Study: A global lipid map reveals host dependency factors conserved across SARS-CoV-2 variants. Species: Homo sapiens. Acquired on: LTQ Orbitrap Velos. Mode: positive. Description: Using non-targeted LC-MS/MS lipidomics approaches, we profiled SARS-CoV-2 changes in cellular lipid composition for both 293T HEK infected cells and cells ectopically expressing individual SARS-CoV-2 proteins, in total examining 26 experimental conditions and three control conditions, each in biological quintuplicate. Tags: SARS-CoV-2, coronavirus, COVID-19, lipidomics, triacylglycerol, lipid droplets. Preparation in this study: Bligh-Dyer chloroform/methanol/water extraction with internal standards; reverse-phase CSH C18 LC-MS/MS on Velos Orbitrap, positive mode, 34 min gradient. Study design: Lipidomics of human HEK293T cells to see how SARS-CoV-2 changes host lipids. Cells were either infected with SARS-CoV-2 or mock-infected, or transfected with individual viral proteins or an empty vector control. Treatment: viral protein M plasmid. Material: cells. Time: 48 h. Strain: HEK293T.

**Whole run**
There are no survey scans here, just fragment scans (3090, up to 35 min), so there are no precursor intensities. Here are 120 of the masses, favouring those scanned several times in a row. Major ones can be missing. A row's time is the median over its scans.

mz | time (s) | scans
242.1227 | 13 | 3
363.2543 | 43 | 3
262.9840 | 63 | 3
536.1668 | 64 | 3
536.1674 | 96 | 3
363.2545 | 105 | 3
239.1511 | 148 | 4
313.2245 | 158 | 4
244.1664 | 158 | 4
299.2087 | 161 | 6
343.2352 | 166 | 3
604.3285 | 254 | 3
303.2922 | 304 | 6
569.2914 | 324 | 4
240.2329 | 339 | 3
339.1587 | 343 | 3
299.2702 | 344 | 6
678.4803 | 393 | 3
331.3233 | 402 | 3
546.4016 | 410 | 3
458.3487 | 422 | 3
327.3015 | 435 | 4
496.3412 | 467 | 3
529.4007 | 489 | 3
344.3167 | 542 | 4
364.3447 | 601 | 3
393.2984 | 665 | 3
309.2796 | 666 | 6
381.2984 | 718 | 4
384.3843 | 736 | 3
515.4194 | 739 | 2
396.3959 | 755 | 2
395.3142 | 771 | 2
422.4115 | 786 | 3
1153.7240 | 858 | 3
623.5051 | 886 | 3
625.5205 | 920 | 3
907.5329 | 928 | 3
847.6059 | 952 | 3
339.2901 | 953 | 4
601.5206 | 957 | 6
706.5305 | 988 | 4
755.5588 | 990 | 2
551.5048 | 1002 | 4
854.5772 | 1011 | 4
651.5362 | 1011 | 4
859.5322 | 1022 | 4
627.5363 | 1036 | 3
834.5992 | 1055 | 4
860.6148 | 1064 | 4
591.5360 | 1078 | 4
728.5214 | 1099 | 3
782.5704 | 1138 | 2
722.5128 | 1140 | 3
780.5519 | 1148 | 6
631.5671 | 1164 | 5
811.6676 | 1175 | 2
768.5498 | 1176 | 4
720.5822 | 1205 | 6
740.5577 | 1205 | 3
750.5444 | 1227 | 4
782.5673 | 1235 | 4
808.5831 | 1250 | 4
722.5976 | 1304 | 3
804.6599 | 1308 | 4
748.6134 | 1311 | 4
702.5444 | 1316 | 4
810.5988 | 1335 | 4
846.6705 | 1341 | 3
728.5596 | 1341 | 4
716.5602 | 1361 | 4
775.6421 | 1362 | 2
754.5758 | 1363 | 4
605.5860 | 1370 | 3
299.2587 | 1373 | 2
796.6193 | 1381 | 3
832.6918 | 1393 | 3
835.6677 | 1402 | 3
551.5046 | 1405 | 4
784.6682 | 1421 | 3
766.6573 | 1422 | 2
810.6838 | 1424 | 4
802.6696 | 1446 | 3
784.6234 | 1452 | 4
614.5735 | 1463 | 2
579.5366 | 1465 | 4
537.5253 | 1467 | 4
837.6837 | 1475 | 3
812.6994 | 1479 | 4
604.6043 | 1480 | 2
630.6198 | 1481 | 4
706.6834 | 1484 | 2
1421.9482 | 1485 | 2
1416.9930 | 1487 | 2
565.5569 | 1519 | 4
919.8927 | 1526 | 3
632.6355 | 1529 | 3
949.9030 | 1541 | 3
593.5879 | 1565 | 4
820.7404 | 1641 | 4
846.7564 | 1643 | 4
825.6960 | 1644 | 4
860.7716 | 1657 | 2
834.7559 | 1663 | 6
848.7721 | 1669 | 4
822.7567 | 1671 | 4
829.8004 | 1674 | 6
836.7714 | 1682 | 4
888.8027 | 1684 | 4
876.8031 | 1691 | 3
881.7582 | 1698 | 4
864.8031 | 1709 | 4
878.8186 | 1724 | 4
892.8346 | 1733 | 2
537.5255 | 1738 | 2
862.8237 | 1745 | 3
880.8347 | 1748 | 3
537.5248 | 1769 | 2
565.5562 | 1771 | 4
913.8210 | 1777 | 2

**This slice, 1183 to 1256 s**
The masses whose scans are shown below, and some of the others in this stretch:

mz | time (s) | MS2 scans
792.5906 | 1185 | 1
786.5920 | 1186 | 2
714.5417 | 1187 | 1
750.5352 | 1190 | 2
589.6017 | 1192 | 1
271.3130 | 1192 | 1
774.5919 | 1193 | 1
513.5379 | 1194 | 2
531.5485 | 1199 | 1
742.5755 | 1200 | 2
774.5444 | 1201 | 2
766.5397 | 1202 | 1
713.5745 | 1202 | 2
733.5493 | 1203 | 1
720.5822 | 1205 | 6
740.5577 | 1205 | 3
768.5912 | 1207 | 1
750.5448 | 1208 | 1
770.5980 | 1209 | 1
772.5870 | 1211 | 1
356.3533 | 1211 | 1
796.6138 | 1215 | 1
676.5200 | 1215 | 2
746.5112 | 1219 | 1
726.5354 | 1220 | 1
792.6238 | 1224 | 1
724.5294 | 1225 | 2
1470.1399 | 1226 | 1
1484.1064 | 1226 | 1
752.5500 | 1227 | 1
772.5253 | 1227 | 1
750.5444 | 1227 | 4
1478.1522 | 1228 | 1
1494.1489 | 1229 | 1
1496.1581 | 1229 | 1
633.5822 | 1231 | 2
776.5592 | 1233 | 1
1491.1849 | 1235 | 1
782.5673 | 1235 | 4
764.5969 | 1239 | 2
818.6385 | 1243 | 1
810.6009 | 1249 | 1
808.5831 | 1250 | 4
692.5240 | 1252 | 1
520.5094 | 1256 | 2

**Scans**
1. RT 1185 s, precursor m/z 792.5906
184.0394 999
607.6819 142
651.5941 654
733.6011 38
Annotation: A weak lead: PC O-38:6, C46H82NO7P, [M+H]+. This scan alone may not settle the call. Estimated probability 0.54.
Assigned peaks: m/z 184.0394 C11H6NO2+

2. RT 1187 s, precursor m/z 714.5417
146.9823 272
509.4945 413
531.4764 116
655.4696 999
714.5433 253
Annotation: Probably PC O-30:0, C38H78NO7P, as [M+Na]+. Estimated probability 0.89.
Assigned peaks: m/z 714.5433 precursor; m/z 655.4696 C35H69NaO7P+ (loss of C3H9N); m/z 509.4945 C33H65O3+; m/z 146.9823 C2H5NaO4P+

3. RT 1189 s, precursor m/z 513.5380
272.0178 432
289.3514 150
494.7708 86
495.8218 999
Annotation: Reads as inorganic or metal-containing ion. This scan alone may not settle the call. Estimated probability 0.78.

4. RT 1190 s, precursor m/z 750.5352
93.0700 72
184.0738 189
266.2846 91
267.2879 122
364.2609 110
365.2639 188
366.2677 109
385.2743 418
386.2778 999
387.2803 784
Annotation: Small ions: 93.0700 C7H9+. No formula scored well. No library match.

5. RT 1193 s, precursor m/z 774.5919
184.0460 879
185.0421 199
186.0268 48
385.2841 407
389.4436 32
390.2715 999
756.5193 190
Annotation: Ion formula probably C46H80NO8+. This scan alone may not settle the call. Much of the strong signal is not assigned to this ion.

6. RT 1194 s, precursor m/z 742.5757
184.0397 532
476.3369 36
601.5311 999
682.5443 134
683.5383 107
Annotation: A weak lead: PC O-34:3, C42H80NO7P, [M+H]+. This scan alone may not settle the call. Estimated probability 0.69.
Assigned peaks: m/z 683.5383 C40H76O6P+ (loss of C2H5NO); m/z 601.5311 C36H74O4P+; m/z 184.0397 C11H6NO2+

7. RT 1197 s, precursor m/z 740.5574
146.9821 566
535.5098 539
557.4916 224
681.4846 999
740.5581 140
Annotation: A weak lead: PC O-32:1, C40H80NO7P, [M+Na]+. Estimated probability 0.55.
Assigned peaks: m/z 740.5581 precursor; m/z 681.4846 C37H71NaO7P+ (loss of C3H9N); m/z 146.9821 C2H5NaO4P+

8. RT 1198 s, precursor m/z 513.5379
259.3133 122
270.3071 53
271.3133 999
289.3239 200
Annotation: Reads as inorganic or metal-containing ion. This scan alone may not settle the call. Estimated probability 0.78.

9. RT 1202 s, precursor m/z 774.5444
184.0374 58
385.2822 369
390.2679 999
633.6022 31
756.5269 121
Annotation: Ion formula probably C45H77NO7P+. Estimated probability 0.57.
Assigned peaks: m/z 184.0374 C4H11NO5P+

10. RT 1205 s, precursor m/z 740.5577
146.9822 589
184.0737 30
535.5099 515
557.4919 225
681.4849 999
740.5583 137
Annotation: A weak lead: PC O-32:1, C40H80NO7P, [M+Na]+. Estimated probability 0.55.
Assigned peaks: m/z 740.5583 precursor; m/z 681.4849 C37H71NaO7P+ (loss of C3H9N); m/z 535.5099 C35H67O3+; m/z 146.9822 C2H5NaO4P+

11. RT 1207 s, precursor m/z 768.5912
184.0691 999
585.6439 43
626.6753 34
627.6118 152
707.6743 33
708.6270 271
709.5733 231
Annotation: Ion formula probably C44H83NO7P+.

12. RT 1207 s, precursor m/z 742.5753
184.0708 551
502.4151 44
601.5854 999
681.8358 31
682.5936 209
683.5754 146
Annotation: Ion formula probably C42H81NO7P+. This scan alone may not settle the call. Estimated probability 0.74.
Assigned peaks: m/z 683.5754 C41H80O5P+ (loss of CHNO2)

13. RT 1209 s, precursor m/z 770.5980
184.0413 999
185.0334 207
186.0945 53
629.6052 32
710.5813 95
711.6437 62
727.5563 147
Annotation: Ion formula probably C44H83NO7P+. The selected precursor is its M+2 isotope peak.

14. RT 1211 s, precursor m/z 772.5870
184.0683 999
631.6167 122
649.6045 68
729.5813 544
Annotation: Ion formula probably C43H83NO8P+. Much of the strong signal is not assigned to this ion.

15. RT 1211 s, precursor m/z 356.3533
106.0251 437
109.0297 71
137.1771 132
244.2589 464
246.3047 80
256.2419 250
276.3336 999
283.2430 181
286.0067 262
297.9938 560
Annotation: Ion formula probably C22H46NO2+. Much of the strong signal is not assigned to this ion.

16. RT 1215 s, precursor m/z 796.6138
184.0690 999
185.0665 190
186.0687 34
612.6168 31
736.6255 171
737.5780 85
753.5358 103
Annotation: Ion formula probably C46H85NO7P+. The selected precursor is its M+2 isotope peak.

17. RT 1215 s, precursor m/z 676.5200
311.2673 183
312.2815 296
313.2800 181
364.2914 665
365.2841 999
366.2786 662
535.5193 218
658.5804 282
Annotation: Ion formula probably C37H73NO7P+. The selected precursor is its M+2 isotope peak. Estimated probability 0.52.

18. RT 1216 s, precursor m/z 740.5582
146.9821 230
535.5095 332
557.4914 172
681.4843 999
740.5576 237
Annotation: A weak lead: PC O-32:1, C40H80NO7P, [M+Na]+. Estimated probability 0.55.
Assigned peaks: m/z 740.5576 precursor; m/z 681.4843 C37H71NaO7P+ (loss of C3H9N); m/z 557.4914 C35H66NaO3+; m/z 146.9821 C2H5NaO4P+

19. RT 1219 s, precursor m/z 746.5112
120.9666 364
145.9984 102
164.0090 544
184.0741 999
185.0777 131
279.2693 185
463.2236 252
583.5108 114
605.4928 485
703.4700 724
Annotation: Ion formula probably C41H74NNaO7P+. Estimated probability 0.72. Class: Glycerophospholipids.
Assigned peaks: m/z 703.4700 C39H69NaO7P+ (loss of C2H5N); m/z 583.5108 C39H67O3+; m/z 463.2236 C23H37NaO6P+; m/z 279.2693 C19H35O+; m/z 164.0090 C2H8NNaO4P+; m/z 145.9984 C2H6NNaO3P+

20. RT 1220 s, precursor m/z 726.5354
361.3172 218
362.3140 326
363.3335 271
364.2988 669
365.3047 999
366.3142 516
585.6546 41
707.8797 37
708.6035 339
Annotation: Ion formula probably C41H75NO7P+. The selected precursor is its M+2 isotope peak. Estimated probability 0.68.

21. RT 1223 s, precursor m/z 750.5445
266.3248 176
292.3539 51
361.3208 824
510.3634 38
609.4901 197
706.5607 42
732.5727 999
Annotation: Ion formula probably C43H77NO7P+. This scan alone may not settle the call. Much of the strong signal is not assigned to this ion.

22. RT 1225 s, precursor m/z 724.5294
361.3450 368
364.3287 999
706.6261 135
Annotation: Ion formula probably C41H75NO7P+. This scan alone may not settle the call.

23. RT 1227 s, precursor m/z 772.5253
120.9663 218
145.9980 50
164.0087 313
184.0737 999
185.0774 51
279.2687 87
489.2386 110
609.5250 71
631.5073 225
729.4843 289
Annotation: Ion formula probably C43H76NNaO7P+. Estimated probability 0.76.
Assigned peaks: m/z 729.4843 C41H71NaO7P+ (loss of C2H5N); m/z 631.5073 C41H68NaO3+; m/z 489.2386 C25H39NaO6P+; m/z 279.2687 C19H35O+; m/z 164.0087 C2H8NNaO4P+; m/z 145.9980 C2H6NNaO3P+

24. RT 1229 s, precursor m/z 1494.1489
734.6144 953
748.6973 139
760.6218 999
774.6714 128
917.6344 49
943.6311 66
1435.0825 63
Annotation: Ion formula probably C80H164N2NaO16P2+. Another ion of the same compound would help confirm this. Much of the strong signal is not assigned to this ion.

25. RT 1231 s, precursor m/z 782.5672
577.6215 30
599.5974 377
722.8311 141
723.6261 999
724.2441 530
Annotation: Ion formula probably C42H82NNaO8P+. Much of the strong signal is not assigned to this ion.

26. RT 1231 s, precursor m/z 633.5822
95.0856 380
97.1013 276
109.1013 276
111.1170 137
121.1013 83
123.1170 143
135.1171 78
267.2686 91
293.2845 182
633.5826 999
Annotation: Ion formula probably C41H77O4+. Estimated probability 0.81.
Assigned peaks: m/z 633.5826 precursor; m/z 293.2845 C20H37O+; m/z 267.2686 C18H35O+; m/z 135.1171 C10H15+; m/z 123.1170 C9H15+; m/z 121.1013 C9H13+; m/z 111.1170 C8H15+; m/z 109.1013 C8H13+; m/z 97.1013 C7H13+; m/z 95.0856 C7H11+

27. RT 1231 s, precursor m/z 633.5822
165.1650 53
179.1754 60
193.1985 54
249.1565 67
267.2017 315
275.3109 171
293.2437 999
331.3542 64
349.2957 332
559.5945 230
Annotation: Ion formula probably C41H77O4+. Much of the strong signal is not assigned to this ion.

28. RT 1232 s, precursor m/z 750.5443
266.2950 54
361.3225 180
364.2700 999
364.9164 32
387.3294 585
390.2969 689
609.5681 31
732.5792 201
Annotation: Ion formula C43H77NO7P+; adduct and structure open. This scan alone may not settle the call.

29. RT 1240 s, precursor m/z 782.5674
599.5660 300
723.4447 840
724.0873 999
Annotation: Ion formula C42H82NNaO8P+; adduct and structure open. This scan alone may not settle the call. Much of the strong signal is not assigned to this ion.

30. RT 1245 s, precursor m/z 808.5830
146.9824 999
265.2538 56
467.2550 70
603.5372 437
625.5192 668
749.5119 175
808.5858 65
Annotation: A weak lead: PC 36:2, C44H84NO8P, [M+Na]+. This scan alone may not settle the call. Estimated probability 0.65.
Assigned peaks: m/z 808.5858 precursor; m/z 749.5119 C41H75NaO8P+ (loss of C3H9N); m/z 603.5372 C39H71O4+; m/z 467.2550 C23H41NaO6P+; m/z 265.2538 C18H33O+; m/z 146.9824 C2H5NaO4P+

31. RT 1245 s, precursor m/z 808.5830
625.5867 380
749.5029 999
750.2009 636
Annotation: Ion formula probably C44H84NNaO8P+.

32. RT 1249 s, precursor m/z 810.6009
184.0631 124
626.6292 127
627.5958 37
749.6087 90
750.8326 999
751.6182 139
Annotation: Ion formula C46H85NO8P+; adduct and structure open. This scan alone may not settle the call. Much of the strong signal is not assigned to this ion.

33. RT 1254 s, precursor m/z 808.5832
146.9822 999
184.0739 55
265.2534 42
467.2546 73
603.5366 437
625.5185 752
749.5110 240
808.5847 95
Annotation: C44H84NNaO8P+; most likely C44H84NO8P as [M+Na]+. No structure assigned. Estimated probability 0.70. Class: Glycerophospholipids.
Assigned peaks: m/z 808.5847 precursor; m/z 749.5110 C41H75NaO8P+ (loss of C3H9N); m/z 603.5366 C39H71O4+; m/z 467.2546 C23H41NaO6P+; m/z 265.2534 C18H33O+; m/z 146.9822 C2H5NaO4P+

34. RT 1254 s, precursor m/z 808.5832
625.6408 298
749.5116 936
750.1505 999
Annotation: Ion formula probably C44H84NNaO8P+. Estimated probability 0.54.
Assigned peaks: m/z 749.5116 C41H75NaO8P+ (loss of C3H9N)

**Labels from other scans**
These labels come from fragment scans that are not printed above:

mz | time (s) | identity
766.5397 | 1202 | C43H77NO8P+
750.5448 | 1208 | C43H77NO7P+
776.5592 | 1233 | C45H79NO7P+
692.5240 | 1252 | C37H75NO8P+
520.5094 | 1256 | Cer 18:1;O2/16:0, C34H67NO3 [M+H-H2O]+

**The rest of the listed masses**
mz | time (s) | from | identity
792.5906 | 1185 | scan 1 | tentatively PC O-38:6, C46H82NO7P [M+H]+
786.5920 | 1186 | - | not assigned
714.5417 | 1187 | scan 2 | likely PC O-30:0, C38H78NO7P [M+Na]+
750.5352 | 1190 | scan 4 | not assigned
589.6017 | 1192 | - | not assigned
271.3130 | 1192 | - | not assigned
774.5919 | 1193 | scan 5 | tentatively C46H80NO8+ (the spectrum may be mixed)
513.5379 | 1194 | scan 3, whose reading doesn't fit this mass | not assigned
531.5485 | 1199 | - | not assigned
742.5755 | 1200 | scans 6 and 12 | tentatively PC O-34:3, C42H80NO7P [M+H]+
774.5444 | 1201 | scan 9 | tentatively C45H77NO7P+
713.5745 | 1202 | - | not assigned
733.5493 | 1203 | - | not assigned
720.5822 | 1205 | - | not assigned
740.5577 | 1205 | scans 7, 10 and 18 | tentatively PC O-32:1, C40H80NO7P [M+Na]+
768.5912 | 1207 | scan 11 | tentatively C44H83NO7P+
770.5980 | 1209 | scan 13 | perhaps an isotope peak of C44H83NO7P+
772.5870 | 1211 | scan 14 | tentatively C43H83NO8P+ (the spectrum may be mixed)
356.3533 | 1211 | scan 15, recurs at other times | tentatively C22H46NO2+ (the spectrum may be mixed) (perhaps background, or a peak's tail)
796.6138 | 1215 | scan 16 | perhaps an isotope peak of C46H85NO7P+
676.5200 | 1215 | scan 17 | perhaps an isotope peak of C37H73NO7P+
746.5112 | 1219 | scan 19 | tentatively C41H74NNaO7P+
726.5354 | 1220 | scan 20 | perhaps an isotope peak of C41H75NO7P+
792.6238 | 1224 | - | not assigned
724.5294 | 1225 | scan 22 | tentatively C41H75NO7P+
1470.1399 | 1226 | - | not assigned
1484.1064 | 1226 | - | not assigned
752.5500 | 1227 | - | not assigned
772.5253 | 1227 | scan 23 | tentatively C43H76NNaO7P+
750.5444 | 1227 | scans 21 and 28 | tentatively C43H77NO7P+ (the spectrum may be mixed)
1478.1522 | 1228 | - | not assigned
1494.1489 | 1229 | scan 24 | tentatively C80H164N2NaO16P2+ (the spectrum may be mixed)
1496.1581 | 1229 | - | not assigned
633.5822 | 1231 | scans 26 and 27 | tentatively C41H77O4+
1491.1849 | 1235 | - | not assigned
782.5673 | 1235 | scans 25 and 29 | tentatively C42H82NNaO8P+ (the spectrum may be mixed)
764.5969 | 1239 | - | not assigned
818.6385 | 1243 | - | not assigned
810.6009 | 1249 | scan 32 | probably C46H85NO8P+ (the spectrum may be mixed)
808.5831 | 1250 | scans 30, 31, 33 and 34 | tentatively PC 36:2, C44H84NO8P [M+Na]+